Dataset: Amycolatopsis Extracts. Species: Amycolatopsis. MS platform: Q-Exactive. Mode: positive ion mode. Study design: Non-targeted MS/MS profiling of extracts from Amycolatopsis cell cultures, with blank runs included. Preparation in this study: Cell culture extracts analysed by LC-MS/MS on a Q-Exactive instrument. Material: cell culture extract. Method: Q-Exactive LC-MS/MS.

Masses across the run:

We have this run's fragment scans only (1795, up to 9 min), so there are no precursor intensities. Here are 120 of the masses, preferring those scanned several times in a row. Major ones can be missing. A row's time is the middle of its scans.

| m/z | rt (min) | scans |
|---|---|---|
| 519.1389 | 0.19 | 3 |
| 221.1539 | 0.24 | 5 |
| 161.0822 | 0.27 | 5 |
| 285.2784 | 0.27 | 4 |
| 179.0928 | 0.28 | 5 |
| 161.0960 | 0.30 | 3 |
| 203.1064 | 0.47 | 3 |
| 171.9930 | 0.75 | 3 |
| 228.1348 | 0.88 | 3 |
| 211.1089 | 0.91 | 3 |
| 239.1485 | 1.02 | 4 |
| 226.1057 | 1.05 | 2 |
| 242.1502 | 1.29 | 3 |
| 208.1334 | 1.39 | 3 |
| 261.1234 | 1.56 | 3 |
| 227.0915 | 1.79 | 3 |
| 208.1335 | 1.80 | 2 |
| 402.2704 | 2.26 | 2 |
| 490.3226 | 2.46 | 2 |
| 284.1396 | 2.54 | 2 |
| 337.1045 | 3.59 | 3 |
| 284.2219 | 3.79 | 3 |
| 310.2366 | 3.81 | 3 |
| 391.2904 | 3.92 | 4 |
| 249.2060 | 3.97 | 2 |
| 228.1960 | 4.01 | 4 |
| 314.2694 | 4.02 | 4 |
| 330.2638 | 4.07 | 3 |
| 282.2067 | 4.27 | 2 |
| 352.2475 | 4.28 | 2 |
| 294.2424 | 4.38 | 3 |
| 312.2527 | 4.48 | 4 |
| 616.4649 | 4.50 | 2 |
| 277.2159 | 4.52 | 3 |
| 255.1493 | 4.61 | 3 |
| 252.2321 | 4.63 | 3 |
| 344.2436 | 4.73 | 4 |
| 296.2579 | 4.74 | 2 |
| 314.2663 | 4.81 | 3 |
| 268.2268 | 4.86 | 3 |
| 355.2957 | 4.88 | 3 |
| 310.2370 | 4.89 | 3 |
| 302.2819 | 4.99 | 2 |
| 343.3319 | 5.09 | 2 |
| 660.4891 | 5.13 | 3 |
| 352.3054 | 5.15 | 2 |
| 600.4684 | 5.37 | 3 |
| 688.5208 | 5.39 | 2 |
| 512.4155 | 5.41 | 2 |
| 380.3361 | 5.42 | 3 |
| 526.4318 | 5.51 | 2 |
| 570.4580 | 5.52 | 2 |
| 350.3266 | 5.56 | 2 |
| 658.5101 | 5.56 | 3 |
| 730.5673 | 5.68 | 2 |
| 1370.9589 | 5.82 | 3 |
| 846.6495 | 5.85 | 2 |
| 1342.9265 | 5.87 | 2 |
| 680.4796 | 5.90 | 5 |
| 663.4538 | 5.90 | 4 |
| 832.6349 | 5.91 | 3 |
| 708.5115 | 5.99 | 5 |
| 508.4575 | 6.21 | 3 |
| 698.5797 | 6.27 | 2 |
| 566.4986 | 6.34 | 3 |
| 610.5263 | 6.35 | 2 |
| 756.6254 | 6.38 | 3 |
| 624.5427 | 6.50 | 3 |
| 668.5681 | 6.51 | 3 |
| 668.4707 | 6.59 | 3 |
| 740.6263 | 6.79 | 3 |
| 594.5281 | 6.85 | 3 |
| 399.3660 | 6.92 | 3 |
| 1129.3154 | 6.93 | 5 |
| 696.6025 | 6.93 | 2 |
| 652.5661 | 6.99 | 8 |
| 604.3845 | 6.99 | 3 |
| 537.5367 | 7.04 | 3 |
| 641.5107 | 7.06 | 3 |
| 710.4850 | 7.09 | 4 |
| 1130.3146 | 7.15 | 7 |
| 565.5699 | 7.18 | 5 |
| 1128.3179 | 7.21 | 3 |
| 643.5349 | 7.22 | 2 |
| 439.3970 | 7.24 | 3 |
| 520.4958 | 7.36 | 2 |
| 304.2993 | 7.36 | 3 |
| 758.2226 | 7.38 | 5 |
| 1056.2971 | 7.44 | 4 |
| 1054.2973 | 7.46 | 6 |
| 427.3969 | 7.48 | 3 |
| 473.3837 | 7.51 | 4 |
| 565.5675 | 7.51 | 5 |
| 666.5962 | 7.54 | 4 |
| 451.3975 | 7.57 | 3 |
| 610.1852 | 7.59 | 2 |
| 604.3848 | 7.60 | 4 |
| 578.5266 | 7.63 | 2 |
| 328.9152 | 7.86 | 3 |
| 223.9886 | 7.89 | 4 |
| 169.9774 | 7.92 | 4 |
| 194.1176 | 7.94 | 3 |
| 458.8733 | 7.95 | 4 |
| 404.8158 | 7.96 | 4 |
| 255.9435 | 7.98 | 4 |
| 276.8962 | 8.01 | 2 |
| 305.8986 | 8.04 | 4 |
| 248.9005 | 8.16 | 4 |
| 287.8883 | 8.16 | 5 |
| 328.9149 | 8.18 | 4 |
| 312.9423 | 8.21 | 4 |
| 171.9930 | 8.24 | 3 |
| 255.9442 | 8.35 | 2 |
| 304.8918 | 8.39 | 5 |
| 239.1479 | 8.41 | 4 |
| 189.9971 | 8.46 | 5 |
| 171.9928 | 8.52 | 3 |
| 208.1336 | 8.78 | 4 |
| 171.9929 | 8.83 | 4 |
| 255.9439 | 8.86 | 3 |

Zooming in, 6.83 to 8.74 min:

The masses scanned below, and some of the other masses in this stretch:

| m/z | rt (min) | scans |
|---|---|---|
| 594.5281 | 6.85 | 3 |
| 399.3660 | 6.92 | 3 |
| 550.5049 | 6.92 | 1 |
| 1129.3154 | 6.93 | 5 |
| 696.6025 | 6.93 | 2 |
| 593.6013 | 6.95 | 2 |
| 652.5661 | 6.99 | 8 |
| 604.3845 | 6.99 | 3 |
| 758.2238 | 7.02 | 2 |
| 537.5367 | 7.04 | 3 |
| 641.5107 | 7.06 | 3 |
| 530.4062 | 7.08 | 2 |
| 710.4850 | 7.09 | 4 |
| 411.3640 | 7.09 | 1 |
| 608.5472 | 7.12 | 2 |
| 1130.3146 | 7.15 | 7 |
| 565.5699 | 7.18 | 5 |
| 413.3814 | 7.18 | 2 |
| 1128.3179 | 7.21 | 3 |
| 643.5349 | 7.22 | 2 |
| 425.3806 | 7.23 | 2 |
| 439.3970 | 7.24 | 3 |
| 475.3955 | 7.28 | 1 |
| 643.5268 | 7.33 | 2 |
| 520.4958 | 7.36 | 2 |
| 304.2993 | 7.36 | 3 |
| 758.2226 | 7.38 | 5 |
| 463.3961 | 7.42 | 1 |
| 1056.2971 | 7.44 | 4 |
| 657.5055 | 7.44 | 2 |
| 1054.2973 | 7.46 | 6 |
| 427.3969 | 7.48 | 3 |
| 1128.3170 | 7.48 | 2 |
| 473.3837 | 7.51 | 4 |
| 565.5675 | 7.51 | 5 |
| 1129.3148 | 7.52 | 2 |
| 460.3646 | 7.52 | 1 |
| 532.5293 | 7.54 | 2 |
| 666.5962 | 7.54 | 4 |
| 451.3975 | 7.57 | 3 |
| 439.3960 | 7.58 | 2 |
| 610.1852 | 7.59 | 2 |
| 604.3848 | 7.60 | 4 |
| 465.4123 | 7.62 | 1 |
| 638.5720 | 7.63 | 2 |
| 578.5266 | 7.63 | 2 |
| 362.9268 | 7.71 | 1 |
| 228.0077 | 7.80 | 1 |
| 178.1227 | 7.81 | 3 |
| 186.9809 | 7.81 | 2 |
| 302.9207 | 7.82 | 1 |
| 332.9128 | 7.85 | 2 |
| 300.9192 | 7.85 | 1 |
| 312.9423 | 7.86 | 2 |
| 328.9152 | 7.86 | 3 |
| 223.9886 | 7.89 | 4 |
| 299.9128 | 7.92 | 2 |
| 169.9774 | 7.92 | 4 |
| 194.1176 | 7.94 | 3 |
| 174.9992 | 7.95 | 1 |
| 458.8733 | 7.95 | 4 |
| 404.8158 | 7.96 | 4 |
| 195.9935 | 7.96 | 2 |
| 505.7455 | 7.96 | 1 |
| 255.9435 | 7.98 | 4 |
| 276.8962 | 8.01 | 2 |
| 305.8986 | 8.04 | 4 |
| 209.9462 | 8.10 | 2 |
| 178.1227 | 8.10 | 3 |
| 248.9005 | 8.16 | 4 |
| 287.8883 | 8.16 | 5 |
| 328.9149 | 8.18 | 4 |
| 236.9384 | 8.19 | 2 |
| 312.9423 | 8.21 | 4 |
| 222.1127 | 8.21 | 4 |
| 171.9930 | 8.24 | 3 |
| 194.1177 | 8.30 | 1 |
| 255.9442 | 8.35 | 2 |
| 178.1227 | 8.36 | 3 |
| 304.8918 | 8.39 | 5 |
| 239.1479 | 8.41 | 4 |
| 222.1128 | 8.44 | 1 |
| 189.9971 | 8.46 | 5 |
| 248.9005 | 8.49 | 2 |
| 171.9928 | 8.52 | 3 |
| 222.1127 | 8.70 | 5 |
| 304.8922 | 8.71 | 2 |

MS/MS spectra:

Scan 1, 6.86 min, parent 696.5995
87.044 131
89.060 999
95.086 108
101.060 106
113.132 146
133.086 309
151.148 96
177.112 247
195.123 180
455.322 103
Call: Fragment formulas: 195.123 C8H19O5+, 113.132 C8H17+, 87.044 C4H7O2+. Ion formula probably C38H82NO9+.

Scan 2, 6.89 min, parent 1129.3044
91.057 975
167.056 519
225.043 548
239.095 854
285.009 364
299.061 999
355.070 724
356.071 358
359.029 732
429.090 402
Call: Likely siloxane background ion.

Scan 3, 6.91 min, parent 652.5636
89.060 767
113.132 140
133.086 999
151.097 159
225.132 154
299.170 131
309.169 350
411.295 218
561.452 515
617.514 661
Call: Small ions: 151.097 C6H15O4+, 133.086 C6H13O3+, 113.132 C8H17+, 89.060 C4H9O2+. Possible markers: 133.086 (polyethylene glycol unit), 89.060 (polyethylene glycol unit).

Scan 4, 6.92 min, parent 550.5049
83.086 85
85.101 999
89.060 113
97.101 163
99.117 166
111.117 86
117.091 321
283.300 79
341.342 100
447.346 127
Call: Ion C31H68NO6+, likely [M+NH4]+ of C31H64O6; structure open. Class: Organooxygen compounds.
Ranked candidates for C31H64O6 [M+NH4]+:
  CCCCCCCCCCCCCCCCOCC(C)OCC(C)OCC(C)OCC(C)OCC(C)O (in silico): 0.19
  other: 0.81

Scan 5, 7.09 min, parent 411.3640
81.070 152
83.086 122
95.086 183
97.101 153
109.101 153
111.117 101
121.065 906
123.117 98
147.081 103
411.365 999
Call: Candidate ion formulas, none certain: C26H51OS+, score 0.14. Small ions: 121.065 C8H9O+, 109.101 C8H13+, 97.101 C7H13+, 95.086 C7H11+, 81.070 C6H9+.

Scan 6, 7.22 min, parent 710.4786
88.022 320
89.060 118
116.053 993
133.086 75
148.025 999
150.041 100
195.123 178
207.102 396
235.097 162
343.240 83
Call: Small ions: 133.086 C6H13O3+, 89.060 C4H9O2+.

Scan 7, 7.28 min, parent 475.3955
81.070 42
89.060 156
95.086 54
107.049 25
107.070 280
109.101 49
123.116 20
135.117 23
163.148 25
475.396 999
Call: Small ions: 109.101 C8H13+, 107.070 C4H11O3+, 95.086 C7H11+, 89.060 C4H9O2+, 81.070 C6H9+. Possible markers: 89.060 (polyethylene glycol unit).

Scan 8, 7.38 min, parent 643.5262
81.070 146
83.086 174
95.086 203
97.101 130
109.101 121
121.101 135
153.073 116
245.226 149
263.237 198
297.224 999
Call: Small ions: 121.101 C9H13+, 97.101 C7H13+, 95.086 C7H11+, 83.086 C6H11+, 81.070 C6H9+.

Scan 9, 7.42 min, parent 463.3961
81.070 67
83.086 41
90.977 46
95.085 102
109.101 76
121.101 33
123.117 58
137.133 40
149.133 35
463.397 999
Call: Candidate ion formulas, none certain: C30H55OS+, score 0.41. Small ions: 123.117 C9H15+, 109.101 C8H13+, 95.085 C7H11+, 83.086 C6H11+, 81.070 C6H9+.

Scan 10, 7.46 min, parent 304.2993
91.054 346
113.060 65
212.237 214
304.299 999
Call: [M]+ of C21H38N: Benzododecinium, CCCCCCCCCCCC[N+](C)(C)Cc1ccccc1, or an isomer much like it.

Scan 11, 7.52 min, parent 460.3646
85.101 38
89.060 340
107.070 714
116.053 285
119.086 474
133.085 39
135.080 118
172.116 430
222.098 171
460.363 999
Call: Small ions: 135.080 C9H11O+, 119.086 C9H11+, 107.070 C4H11O3+, 89.060 C4H9O2+, 85.101 C6H13+. Possible markers: 89.060 (polyethylene glycol unit).

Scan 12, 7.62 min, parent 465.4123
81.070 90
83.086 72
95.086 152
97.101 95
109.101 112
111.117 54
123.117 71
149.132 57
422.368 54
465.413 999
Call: Candidate ion formulas, none certain: C30H57OS+, score 0.33. Small ions: 109.101 C8H13+, 97.101 C7H13+, 95.086 C7H11+, 83.086 C6H11+, 81.070 C6H9+.

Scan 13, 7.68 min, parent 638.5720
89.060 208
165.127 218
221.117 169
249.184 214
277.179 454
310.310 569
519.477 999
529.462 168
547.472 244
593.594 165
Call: Peaks explained: 519.477 C34H63O3+, 310.310 C20H40NO+. The ion is C39H76NO5+.

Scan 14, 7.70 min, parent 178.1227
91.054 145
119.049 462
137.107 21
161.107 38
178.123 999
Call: The ion is C11H16NO+.

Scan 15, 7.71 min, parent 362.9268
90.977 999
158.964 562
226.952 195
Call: Likely salt cluster ion.

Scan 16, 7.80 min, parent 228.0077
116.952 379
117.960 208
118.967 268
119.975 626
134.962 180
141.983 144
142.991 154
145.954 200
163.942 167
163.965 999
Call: Likely inorganic or metal-containing ion.

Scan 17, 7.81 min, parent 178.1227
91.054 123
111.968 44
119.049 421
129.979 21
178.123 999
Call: The ion is C11H16NO+.
Ranked candidates for C11H16NO [M]+:
  trimethyl(phenacyl)azanium, C[N+](C)(C)CC(=O)c1ccccc1: 0.31
  other: 0.69

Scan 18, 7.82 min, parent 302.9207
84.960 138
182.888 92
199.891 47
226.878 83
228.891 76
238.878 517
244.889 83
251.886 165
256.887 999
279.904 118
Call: Likely inorganic or metal-containing ion.

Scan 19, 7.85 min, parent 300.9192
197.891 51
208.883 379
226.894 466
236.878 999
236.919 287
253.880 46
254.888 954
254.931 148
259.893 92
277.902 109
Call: Likely inorganic or metal-containing ion.

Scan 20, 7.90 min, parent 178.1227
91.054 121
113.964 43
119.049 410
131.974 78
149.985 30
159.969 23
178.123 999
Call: Assigned ions: 119.049 C8H7O+, 91.054 C7H7+. The ion is C11H16NO+.
Ranked candidates for C11H16NO [M]+:
  [(E)-2-(4-hydroxyphenyl)ethenyl]-trimethylazanium, C[N+](C)(C)C=Cc1ccc(O)cc1: 0.12
  trimethyl(phenacyl)azanium, C[N+](C)(C)CC(=O)c1ccccc1: 0.10
  trimethyl-(4-methylbenzoyl)azanium, Cc1ccc(C(=O)[N+](C)(C)C)cc1: 0.06
  (2-formylphenyl)methyl-trimethylazanium, C[N+](C)(C)Cc1ccccc1C=O: 0.05
  other: 0.67

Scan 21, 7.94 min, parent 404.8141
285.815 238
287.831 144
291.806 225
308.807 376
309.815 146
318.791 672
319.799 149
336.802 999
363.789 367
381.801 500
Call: Likely inorganic or metal-containing ion.

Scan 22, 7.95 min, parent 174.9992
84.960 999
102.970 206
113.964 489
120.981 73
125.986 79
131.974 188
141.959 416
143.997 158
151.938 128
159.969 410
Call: Likely inorganic or metal-containing ion.

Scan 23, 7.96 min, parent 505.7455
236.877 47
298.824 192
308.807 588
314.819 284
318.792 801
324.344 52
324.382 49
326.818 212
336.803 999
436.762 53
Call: Likely inorganic or metal-containing ion.

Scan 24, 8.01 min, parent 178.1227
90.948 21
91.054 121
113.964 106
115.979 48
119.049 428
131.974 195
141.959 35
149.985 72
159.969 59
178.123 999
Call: Peaks explained: 119.049 C8H7O+, 91.054 C7H7+. The ion is C11H16NO+.
Ranked candidates for C11H16NO [M]+:
  (2-formylphenyl)methyl-trimethylazanium, C[N+](C)(C)Cc1ccccc1C=O: 0.23
  trimethyl(phenacyl)azanium, C[N+](C)(C)CC(=O)c1ccccc1: 0.12
  (4-formylphenyl)methyl-trimethylazanium, C[N+](C)(C)Cc1ccc(C=O)cc1: 0.09
  trimethyl-(4-methylbenzoyl)azanium, Cc1ccc(C(=O)[N+](C)(C)C)cc1: 0.04
  (3-formylphenyl)methyl-trimethylazanium, C[N+](C)(C)Cc1cccc(C=O)c1: 0.03
  other: 0.49

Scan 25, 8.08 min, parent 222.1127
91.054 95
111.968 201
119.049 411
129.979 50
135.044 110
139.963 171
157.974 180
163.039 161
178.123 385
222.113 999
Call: The ion is C12H16NO3+.

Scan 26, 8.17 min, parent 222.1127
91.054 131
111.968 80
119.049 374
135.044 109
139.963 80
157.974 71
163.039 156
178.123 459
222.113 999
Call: The ion is C12H16NO3+.

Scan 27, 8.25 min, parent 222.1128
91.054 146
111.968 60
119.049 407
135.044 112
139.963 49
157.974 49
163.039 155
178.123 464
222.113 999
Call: Fragments: 178.123 C11H16NO+, 163.039 C9H7O3+, 119.049 C8H7O+, 91.054 C7H7+. The ion is C12H16NO3+.

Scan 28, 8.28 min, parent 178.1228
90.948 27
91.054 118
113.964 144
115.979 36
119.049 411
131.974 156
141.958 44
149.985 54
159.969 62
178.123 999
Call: The ion is C11H16NO+.
Ranked candidates for C11H16NO [M]+:
  (2-formylphenyl)methyl-trimethylazanium, C[N+](C)(C)Cc1ccccc1C=O: 0.23
  trimethyl(phenacyl)azanium, C[N+](C)(C)CC(=O)c1ccccc1: 0.12
  (4-formylphenyl)methyl-trimethylazanium, C[N+](C)(C)Cc1ccc(C=O)cc1: 0.09
  trimethyl-(4-methylbenzoyl)azanium, Cc1ccc(C(=O)[N+](C)(C)C)cc1: 0.04
  (3-formylphenyl)methyl-trimethylazanium, C[N+](C)(C)Cc1cccc(C=O)c1: 0.03
  other: 0.49

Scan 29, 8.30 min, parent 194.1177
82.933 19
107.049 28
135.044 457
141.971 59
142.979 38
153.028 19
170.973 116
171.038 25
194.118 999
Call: Assigned product ions: 135.044 C8H7O2+, 107.049 C7H7O+. The ion is C11H16NO2+.

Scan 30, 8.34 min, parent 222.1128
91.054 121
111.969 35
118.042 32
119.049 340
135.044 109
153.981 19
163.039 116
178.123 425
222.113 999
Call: The ion is C12H16NO3+.

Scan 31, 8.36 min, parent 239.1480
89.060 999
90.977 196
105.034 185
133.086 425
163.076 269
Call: Ion C10H23O6+, likely [M+H]+ of C10H22O6; structure open. Class: Organooxygen compounds.

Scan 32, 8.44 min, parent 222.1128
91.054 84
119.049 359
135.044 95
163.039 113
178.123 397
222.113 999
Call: Peaks explained: 178.123 C11H16NO+, 119.049 C8H7O+. The ion is C12H16NO3+.

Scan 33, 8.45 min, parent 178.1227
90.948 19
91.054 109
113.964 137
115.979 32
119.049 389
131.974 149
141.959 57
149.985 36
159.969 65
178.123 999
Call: Fragment formulas: 119.049 C8H7O+, 91.054 C7H7+. The ion is C11H16NO+.
Ranked candidates for C11H16NO [M]+:
  (2-formylphenyl)methyl-trimethylazanium, C[N+](C)(C)Cc1ccccc1C=O: 0.23
  trimethyl(phenacyl)azanium, C[N+](C)(C)CC(=O)c1ccccc1: 0.12
  (4-formylphenyl)methyl-trimethylazanium, C[N+](C)(C)Cc1ccc(C=O)cc1: 0.09
  trimethyl-(4-methylbenzoyl)azanium, Cc1ccc(C(=O)[N+](C)(C)C)cc1: 0.04
  (3-formylphenyl)methyl-trimethylazanium, C[N+](C)(C)Cc1cccc(C=O)c1: 0.03
  other: 0.49

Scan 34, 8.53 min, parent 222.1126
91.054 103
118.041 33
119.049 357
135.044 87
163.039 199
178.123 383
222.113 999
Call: Fragments: 178.123 C11H16NO+, 163.039 C9H7O3+, 119.049 C8H7O+, 91.054 C7H7+. The ion is C12H16NO3+.

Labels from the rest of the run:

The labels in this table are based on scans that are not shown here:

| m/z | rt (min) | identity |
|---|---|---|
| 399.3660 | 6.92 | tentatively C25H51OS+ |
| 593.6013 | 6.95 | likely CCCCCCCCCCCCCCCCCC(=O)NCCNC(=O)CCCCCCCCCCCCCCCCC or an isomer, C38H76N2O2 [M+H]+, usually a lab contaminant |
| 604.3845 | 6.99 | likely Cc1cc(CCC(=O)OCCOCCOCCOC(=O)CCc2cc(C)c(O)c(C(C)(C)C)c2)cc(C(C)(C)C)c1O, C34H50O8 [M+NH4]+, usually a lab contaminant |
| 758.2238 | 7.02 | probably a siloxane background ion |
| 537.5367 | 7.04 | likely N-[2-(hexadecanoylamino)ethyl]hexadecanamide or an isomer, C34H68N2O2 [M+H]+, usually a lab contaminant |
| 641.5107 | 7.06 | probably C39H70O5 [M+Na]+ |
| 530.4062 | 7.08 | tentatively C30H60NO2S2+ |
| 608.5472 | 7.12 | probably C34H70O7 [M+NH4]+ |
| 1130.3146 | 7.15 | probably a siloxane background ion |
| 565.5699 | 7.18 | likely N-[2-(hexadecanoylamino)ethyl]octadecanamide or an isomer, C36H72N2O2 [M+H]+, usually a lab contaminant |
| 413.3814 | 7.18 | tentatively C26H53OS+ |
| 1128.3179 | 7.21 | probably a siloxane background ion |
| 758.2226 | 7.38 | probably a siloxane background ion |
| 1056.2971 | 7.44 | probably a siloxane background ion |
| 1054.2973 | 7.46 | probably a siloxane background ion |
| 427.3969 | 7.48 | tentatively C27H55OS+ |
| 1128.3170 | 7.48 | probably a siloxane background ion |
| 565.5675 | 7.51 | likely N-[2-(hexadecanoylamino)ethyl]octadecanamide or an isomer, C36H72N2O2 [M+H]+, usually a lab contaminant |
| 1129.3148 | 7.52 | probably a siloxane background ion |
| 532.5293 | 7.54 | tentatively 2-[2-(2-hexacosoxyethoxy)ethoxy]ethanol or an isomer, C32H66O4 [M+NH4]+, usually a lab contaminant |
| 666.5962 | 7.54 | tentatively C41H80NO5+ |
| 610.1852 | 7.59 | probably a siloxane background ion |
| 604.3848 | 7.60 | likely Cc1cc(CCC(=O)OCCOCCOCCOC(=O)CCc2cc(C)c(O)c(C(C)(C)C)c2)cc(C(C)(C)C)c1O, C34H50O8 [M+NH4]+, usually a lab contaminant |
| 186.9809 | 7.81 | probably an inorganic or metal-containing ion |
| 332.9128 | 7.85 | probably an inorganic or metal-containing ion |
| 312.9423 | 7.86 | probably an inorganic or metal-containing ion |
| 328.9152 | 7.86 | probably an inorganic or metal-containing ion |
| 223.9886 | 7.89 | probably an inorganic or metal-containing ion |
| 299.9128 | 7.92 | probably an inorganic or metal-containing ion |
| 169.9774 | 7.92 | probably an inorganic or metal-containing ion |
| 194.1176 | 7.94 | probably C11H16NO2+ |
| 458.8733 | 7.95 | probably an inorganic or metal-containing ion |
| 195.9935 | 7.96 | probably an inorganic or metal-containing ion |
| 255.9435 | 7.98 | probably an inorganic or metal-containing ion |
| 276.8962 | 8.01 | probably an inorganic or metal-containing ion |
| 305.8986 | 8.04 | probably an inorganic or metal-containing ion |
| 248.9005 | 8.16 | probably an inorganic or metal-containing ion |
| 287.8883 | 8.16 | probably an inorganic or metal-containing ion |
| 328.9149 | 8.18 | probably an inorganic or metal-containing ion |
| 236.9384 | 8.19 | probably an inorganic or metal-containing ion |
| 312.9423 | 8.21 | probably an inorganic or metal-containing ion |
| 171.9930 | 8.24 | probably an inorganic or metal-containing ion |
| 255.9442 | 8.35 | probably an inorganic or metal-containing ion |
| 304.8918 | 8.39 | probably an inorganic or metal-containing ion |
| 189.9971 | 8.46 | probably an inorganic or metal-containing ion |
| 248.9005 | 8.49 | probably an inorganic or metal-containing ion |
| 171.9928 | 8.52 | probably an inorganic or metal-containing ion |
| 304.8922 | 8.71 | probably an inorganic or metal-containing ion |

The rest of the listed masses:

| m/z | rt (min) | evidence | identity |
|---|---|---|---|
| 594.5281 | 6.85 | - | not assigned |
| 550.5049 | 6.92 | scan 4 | probably C31H64O6 [M+NH4]+ |
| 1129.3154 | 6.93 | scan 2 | probably a siloxane background ion |
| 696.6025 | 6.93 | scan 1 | tentatively C38H82NO9+, in a PEG-type series, so probably a contaminant |
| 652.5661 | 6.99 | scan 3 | not assigned |
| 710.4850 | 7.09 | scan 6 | not assigned |
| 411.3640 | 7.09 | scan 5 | not assigned |
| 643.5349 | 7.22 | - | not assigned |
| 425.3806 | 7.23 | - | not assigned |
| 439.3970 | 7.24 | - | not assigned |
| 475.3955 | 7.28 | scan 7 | not assigned |
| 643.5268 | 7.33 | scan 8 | not assigned |
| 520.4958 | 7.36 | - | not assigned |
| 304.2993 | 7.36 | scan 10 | Benzododecinium or an isomer, C21H38N [M]+, usually a lab contaminant |
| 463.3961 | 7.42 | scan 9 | not assigned |
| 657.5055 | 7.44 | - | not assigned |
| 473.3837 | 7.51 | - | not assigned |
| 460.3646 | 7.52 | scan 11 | not assigned |
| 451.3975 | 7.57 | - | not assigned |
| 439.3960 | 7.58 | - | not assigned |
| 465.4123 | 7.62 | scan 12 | not assigned |
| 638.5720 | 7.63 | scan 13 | C39H76NO5+ |
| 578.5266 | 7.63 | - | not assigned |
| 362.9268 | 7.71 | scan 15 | probably a salt cluster ion |
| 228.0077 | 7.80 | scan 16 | probably an inorganic or metal-containing ion |
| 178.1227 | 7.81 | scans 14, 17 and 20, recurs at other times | C11H16NO+ (perhaps background, or a peak's tail) |
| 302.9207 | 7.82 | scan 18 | probably an inorganic or metal-containing ion |
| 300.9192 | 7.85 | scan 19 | probably an inorganic or metal-containing ion |
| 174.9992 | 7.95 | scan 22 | probably an inorganic or metal-containing ion |
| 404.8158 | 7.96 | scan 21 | probably an inorganic or metal-containing ion |
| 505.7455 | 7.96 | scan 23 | probably an inorganic or metal-containing ion |
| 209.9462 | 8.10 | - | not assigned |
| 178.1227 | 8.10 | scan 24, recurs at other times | C11H16NO+ (perhaps background, or a peak's tail) |
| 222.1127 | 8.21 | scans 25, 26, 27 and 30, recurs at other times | C12H16NO3+ (perhaps background, or a peak's tail) |
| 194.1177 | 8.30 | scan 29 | C11H16NO2+ |
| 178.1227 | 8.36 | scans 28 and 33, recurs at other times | C11H16NO+ (perhaps background, or a peak's tail) |
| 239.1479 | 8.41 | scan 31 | probably C10H22O6 [M+H]+ |
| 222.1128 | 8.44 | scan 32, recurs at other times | C12H16NO3+ (perhaps background, or a peak's tail) |
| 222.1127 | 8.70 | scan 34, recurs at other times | C12H16NO3+ (perhaps background, or a peak's tail) |